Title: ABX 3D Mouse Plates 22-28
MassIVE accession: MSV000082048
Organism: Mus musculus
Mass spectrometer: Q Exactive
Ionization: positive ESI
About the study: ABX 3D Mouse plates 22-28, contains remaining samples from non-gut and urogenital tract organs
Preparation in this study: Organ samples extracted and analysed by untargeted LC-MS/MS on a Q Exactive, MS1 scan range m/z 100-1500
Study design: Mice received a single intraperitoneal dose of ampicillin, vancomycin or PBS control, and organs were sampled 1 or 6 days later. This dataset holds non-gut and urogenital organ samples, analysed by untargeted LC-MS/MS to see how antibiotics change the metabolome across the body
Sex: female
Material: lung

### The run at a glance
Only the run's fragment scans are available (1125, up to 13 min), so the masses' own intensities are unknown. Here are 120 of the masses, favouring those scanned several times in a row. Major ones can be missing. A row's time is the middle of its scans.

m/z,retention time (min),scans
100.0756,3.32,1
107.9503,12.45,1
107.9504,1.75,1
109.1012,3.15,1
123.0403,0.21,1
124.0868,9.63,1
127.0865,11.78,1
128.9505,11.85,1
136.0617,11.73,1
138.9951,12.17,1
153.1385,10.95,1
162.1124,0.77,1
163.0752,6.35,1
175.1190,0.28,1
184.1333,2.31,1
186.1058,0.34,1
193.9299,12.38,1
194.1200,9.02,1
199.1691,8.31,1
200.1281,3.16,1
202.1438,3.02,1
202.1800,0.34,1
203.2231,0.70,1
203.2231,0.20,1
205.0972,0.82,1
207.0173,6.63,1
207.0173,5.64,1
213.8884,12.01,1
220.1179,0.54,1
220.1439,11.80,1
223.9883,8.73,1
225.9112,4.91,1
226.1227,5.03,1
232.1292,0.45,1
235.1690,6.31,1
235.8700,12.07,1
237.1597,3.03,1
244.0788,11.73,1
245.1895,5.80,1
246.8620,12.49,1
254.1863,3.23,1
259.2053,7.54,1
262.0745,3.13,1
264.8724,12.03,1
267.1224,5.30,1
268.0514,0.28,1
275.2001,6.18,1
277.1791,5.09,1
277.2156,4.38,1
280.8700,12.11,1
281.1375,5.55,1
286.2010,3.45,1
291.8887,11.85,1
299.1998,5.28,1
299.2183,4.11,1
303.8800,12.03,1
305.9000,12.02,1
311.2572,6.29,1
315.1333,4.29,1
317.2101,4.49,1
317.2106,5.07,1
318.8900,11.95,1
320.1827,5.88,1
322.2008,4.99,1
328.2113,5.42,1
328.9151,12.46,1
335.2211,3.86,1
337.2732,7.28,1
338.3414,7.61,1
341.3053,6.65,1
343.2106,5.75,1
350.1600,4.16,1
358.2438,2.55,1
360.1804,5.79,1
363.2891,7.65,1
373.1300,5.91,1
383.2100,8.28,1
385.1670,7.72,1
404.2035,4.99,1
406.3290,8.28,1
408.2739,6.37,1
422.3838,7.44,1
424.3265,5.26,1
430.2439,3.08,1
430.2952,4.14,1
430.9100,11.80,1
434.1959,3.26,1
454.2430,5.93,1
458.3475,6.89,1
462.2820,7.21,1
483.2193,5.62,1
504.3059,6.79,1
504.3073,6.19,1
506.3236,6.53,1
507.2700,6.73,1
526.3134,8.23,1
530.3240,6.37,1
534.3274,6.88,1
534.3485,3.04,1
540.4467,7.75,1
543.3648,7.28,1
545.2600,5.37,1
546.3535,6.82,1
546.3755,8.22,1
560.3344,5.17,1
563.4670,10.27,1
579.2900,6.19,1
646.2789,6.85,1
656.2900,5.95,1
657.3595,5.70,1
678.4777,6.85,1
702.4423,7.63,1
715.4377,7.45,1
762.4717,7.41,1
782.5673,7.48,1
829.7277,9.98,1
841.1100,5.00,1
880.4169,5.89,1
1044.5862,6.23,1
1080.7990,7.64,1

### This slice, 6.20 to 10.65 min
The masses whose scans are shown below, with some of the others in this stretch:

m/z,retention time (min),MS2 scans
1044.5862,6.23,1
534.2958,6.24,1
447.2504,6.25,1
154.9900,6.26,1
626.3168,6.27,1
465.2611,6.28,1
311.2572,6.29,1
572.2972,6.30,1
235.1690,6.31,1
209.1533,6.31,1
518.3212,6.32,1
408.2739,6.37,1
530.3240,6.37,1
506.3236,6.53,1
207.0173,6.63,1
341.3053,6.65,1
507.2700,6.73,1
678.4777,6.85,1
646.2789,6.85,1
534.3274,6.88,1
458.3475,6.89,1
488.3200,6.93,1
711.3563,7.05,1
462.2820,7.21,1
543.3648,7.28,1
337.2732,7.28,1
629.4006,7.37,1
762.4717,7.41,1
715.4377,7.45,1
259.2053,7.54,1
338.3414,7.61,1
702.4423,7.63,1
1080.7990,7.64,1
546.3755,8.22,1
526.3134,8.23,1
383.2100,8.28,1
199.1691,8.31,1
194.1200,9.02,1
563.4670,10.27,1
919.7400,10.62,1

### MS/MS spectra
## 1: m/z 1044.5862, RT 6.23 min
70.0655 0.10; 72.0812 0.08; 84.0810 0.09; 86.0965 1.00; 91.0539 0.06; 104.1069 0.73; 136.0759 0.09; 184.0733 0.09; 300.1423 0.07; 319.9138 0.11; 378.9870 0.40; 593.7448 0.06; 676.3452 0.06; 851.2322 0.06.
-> By mass alone: 136.0759 C8H10NO+, 104.1069 C5H14NO+, 91.0539 C7H7+, 86.0965 C5H12N+, 84.0810 C5H10N+, 72.0812 C4H10N+, 70.0655 C4H8N+. Commonly read as 104.1069 (choline), though other structures fit. Formula: undetermined. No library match.

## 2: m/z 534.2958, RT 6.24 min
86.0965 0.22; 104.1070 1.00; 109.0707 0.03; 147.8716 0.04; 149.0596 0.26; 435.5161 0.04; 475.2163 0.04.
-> Probably LPC 16:0, C24H50NO7P, as [M+K]+. This scan alone may not settle the call.
Peaks:
86.0965 C5H12N+
104.1070 C5H14NO+
149.0596 C9H9O2+

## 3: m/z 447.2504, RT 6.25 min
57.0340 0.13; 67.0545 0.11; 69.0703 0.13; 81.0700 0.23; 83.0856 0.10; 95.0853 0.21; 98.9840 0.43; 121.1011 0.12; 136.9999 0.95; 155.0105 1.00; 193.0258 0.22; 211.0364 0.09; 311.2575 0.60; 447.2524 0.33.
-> Best ion formula, uncertain: C22H40O7P+. This ion alone may not settle the call.
Peaks:
57.0340 C3H5O+
67.0545 C5H7+
69.0703 C5H9+
81.0700 C6H9+
83.0856 C6H11+
95.0853 C7H11+
98.9840 H4O4P+
121.1011 C9H13+
136.9999 C3H6O4P+
155.0105 C3H8O5P+
193.0258 C6H10O5P+
211.0364 C6H12O6P+
311.2575 C19H35O3+
447.2524 C22H40O7P+ (precursor)

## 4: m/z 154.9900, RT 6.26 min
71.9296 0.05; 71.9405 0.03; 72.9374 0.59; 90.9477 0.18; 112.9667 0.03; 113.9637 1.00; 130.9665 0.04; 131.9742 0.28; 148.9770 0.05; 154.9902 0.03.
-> Likely inorganic or metal-containing ion.

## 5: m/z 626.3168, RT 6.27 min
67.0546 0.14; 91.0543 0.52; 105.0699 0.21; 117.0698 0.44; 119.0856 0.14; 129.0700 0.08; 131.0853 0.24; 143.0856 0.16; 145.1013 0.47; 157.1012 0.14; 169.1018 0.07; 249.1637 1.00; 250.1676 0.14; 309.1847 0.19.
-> Best ion formula, uncertain: C31H48NO12+.
Peaks:
67.0546 C5H7+
91.0543 C7H7+
105.0699 C8H9+
117.0698 C9H9+
119.0856 C9H11+
129.0700 C10H9+
131.0853 C10H11+
143.0856 C11H11+
145.1013 C11H13+
157.1012 C12H13+
169.1018 C13H13+
249.1637 C19H21+
309.1847 C21H25O2+

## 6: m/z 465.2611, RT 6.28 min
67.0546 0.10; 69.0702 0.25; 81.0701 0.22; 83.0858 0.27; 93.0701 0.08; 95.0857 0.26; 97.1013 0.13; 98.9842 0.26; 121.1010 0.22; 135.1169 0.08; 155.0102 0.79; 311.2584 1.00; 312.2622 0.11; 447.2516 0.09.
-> Tentatively the lipid LPG 16:1 (C22H43O9P, [M+H-H2O]+).
Peaks:
67.0546 C5H7+
69.0702 C5H9+
81.0701 C6H9+
83.0858 C6H11+
93.0701 C7H9+
95.0857 C7H11+
97.1013 C7H13+
98.9842 H4O4P+
121.1010 C9H13+
135.1169 C10H15+
155.0102 C3H8O5P+
311.2584 C19H35O3+
447.2516 C22H40O7P+ (H2O lost)

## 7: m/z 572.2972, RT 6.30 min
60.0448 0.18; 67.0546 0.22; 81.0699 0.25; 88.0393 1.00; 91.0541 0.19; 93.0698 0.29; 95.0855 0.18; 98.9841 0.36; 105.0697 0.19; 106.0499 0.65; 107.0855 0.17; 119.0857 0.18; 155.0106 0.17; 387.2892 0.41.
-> Tentatively the lipid LPS 22:5 (C28H46NO9P, [M+H]+).
Peaks:
60.0448 C2H6NO+
67.0546 C5H7+
81.0699 C6H9+
88.0393 C3H6NO2+
91.0541 C7H7+
93.0698 C7H9+
95.0855 C7H11+
98.9841 H4O4P+
105.0697 C8H9+
106.0499 C3H8NO3+
107.0855 C8H11+
119.0857 C9H11+
155.0106 C3H8O5P+
387.2892 C25H39O3+

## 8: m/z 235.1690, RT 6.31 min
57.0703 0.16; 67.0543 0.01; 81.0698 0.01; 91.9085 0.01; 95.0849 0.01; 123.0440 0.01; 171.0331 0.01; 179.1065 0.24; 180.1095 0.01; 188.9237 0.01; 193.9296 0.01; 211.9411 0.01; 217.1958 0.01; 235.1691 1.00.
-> Likely 3,5-Ditert-butyl-4-hydroxybenzaldehyde, CC(C)(C)c1cc(C=O)cc(C(C)(C)C)c1O (C15H22O2, [M+H]+).
Peaks:
57.0703 C4H9+ from *C(C)(C)C
179.1065 C11H15O2+ from *c1cc(C=O)cc(C(C)(C)C)c1O
235.1691 C15H23O2+ (precursor)
Ranked candidates for C15H22O2 [M+H]+:
3,5-Ditert-butyl-4-hydroxybenzaldehyde, CC(C)(C)c1cc(C=O)cc(C(C)(C)C)c1O (0.87)
3,5-Di-tert-butylsalicylaldehyde, CC(C)(C)c1cc(C=O)c(O)c(C(C)(C)C)c1 (0.06)
not listed (0.07)

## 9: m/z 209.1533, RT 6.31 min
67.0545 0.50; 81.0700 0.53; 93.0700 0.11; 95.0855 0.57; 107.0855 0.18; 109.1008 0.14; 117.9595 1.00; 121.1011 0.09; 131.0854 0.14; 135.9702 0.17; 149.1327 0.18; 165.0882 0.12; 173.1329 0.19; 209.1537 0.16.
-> Composition C13H21O2+; not identified further.
Peaks:
67.0545 C5H7+
81.0700 C6H9+
93.0700 C7H9+
95.0855 C7H11+
107.0855 C8H11+
109.1008 C8H13+
121.1011 C9H13+ (C4H8O2 lost)
131.0854 C10H11+
149.1327 C11H17+ (C2H4O2 lost)
173.1329 C13H17+ (2 H2O lost)
209.1537 C13H21O2+ (precursor)

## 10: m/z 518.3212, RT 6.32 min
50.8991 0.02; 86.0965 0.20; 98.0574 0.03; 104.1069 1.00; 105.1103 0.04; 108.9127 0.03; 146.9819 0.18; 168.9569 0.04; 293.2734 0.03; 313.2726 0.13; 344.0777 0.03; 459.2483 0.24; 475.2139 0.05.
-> Elutes with scan 2, and the two masses fit one molecule, C24H50NO7P, as [M+K]+ there and [M+Na]+ here. Lipid LPC 16:0 (C24H50NO7P, [M+Na]+), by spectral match.
Peaks:
86.0965 C5H12N+
104.1069 C5H14NO+
146.9819 C2H5NaO4P+
313.2726 C19H37O3+
459.2483 C21H41NaO7P+ (C3H9N lost)

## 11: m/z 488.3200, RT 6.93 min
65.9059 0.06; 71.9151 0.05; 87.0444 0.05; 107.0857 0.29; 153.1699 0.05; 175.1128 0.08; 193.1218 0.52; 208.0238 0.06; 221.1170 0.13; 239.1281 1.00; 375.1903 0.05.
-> By mass alone: 107.0857 C8H11+, 87.0444 C4H7O2+. Ranked ion formulas (unconfirmed): C25H46NO8+ 0.24. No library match.

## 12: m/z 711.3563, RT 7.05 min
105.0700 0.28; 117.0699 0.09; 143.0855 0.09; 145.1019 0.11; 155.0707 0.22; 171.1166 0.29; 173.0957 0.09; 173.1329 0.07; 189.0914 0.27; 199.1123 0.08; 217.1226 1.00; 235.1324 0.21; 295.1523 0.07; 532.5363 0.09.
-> By mass alone: 173.1329 C13H17+, 171.1166 C13H15+, 155.0707 C8H11O3+, 145.1019 C11H13+, 143.0855 C11H11+, 117.0699 C9H9+, 105.0700 C8H9+. Ranked ion formulas (unconfirmed): C34H56NaO14+ 0.28; C36H55O14+ 0.11. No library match.

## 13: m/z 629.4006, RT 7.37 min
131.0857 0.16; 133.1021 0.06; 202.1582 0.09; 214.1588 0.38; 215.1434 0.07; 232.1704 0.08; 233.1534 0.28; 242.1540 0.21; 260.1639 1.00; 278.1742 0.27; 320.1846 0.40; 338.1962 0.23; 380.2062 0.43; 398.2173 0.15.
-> By mass alone: 131.0857 C10H11+. Formula: undetermined. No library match.

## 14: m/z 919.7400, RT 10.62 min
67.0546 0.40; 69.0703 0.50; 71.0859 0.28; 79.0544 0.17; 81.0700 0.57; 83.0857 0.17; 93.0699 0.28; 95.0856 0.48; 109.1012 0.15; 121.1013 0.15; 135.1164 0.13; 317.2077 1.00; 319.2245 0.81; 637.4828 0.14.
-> Best ion formula, uncertain: C57H100NaO7+.
Peaks:
67.0546 C5H7+
69.0703 C5H9+
71.0859 C5H11+
79.0544 C6H7+
81.0700 C6H9+
83.0857 C6H11+
93.0699 C7H9+
95.0856 C7H11+
109.1012 C8H13+
121.1013 C9H13+
135.1164 C10H15+
317.2077 C18H30NaO3+
319.2245 C18H32NaO3+

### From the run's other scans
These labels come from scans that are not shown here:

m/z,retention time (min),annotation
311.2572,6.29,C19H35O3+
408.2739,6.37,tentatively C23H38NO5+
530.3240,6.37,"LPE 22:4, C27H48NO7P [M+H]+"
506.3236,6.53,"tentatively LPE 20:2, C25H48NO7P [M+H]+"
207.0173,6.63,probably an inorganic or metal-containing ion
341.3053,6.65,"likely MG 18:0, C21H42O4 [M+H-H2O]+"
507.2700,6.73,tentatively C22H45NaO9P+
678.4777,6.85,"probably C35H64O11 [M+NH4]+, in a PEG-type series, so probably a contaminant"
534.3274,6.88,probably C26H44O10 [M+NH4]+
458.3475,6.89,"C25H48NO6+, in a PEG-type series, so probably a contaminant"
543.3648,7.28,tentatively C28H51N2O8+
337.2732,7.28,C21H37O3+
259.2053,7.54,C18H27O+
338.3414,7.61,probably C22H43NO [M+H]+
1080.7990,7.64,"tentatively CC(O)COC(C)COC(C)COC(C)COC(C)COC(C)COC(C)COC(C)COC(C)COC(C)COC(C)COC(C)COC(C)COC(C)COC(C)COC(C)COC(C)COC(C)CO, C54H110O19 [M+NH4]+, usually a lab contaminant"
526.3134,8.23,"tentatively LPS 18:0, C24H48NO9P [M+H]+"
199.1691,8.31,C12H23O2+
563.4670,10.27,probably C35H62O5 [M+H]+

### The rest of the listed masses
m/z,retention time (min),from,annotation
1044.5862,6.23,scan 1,unlabelled
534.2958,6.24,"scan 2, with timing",probably [M+K]+ of the molecule that gives 518.3212 (putatively LPC 16:0)
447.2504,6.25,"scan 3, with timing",probably [M+H-2H2O]+ of the molecule that gives 465.2611 (tentatively LPG 16:1)
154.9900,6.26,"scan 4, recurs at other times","probably an inorganic or metal-containing ion (perhaps background, or a peak's tail)"
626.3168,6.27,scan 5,tentatively C31H48NO12+
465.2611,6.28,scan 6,"tentatively LPG 16:1, C22H43O9P [M+H-H2O]+"
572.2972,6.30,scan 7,"tentatively LPS 22:5, C28H46NO9P [M+H]+"
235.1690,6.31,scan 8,"likely 3,5-Ditert-butyl-4-hydroxybenzaldehyde, C15H22O2 [M+H]+, usually a lab contaminant"
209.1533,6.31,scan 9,C13H21O2+
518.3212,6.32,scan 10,"putatively LPC 16:0, C24H50NO7P [M+Na]+"
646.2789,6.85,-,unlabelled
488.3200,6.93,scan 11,unlabelled
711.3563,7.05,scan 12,unlabelled
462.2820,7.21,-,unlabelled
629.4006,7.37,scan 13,unlabelled
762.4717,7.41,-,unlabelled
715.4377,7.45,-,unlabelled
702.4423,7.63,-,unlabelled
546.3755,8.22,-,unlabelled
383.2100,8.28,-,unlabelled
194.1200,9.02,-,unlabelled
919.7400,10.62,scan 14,tentatively C57H100NaO7+

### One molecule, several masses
- At 6.28 min, 2 masses probably come from one molecule, tentatively LPG 16:1 (C22H43O9P): 465.2611 [M+H-H2O]+ and 447.2504 [M+H-2H2O]+.
- At 6.32 min, 2 masses probably come from one molecule, putatively LPC 16:0 (C24H50NO7P): 518.3212 [M+Na]+ and 534.2958 [M+K]+.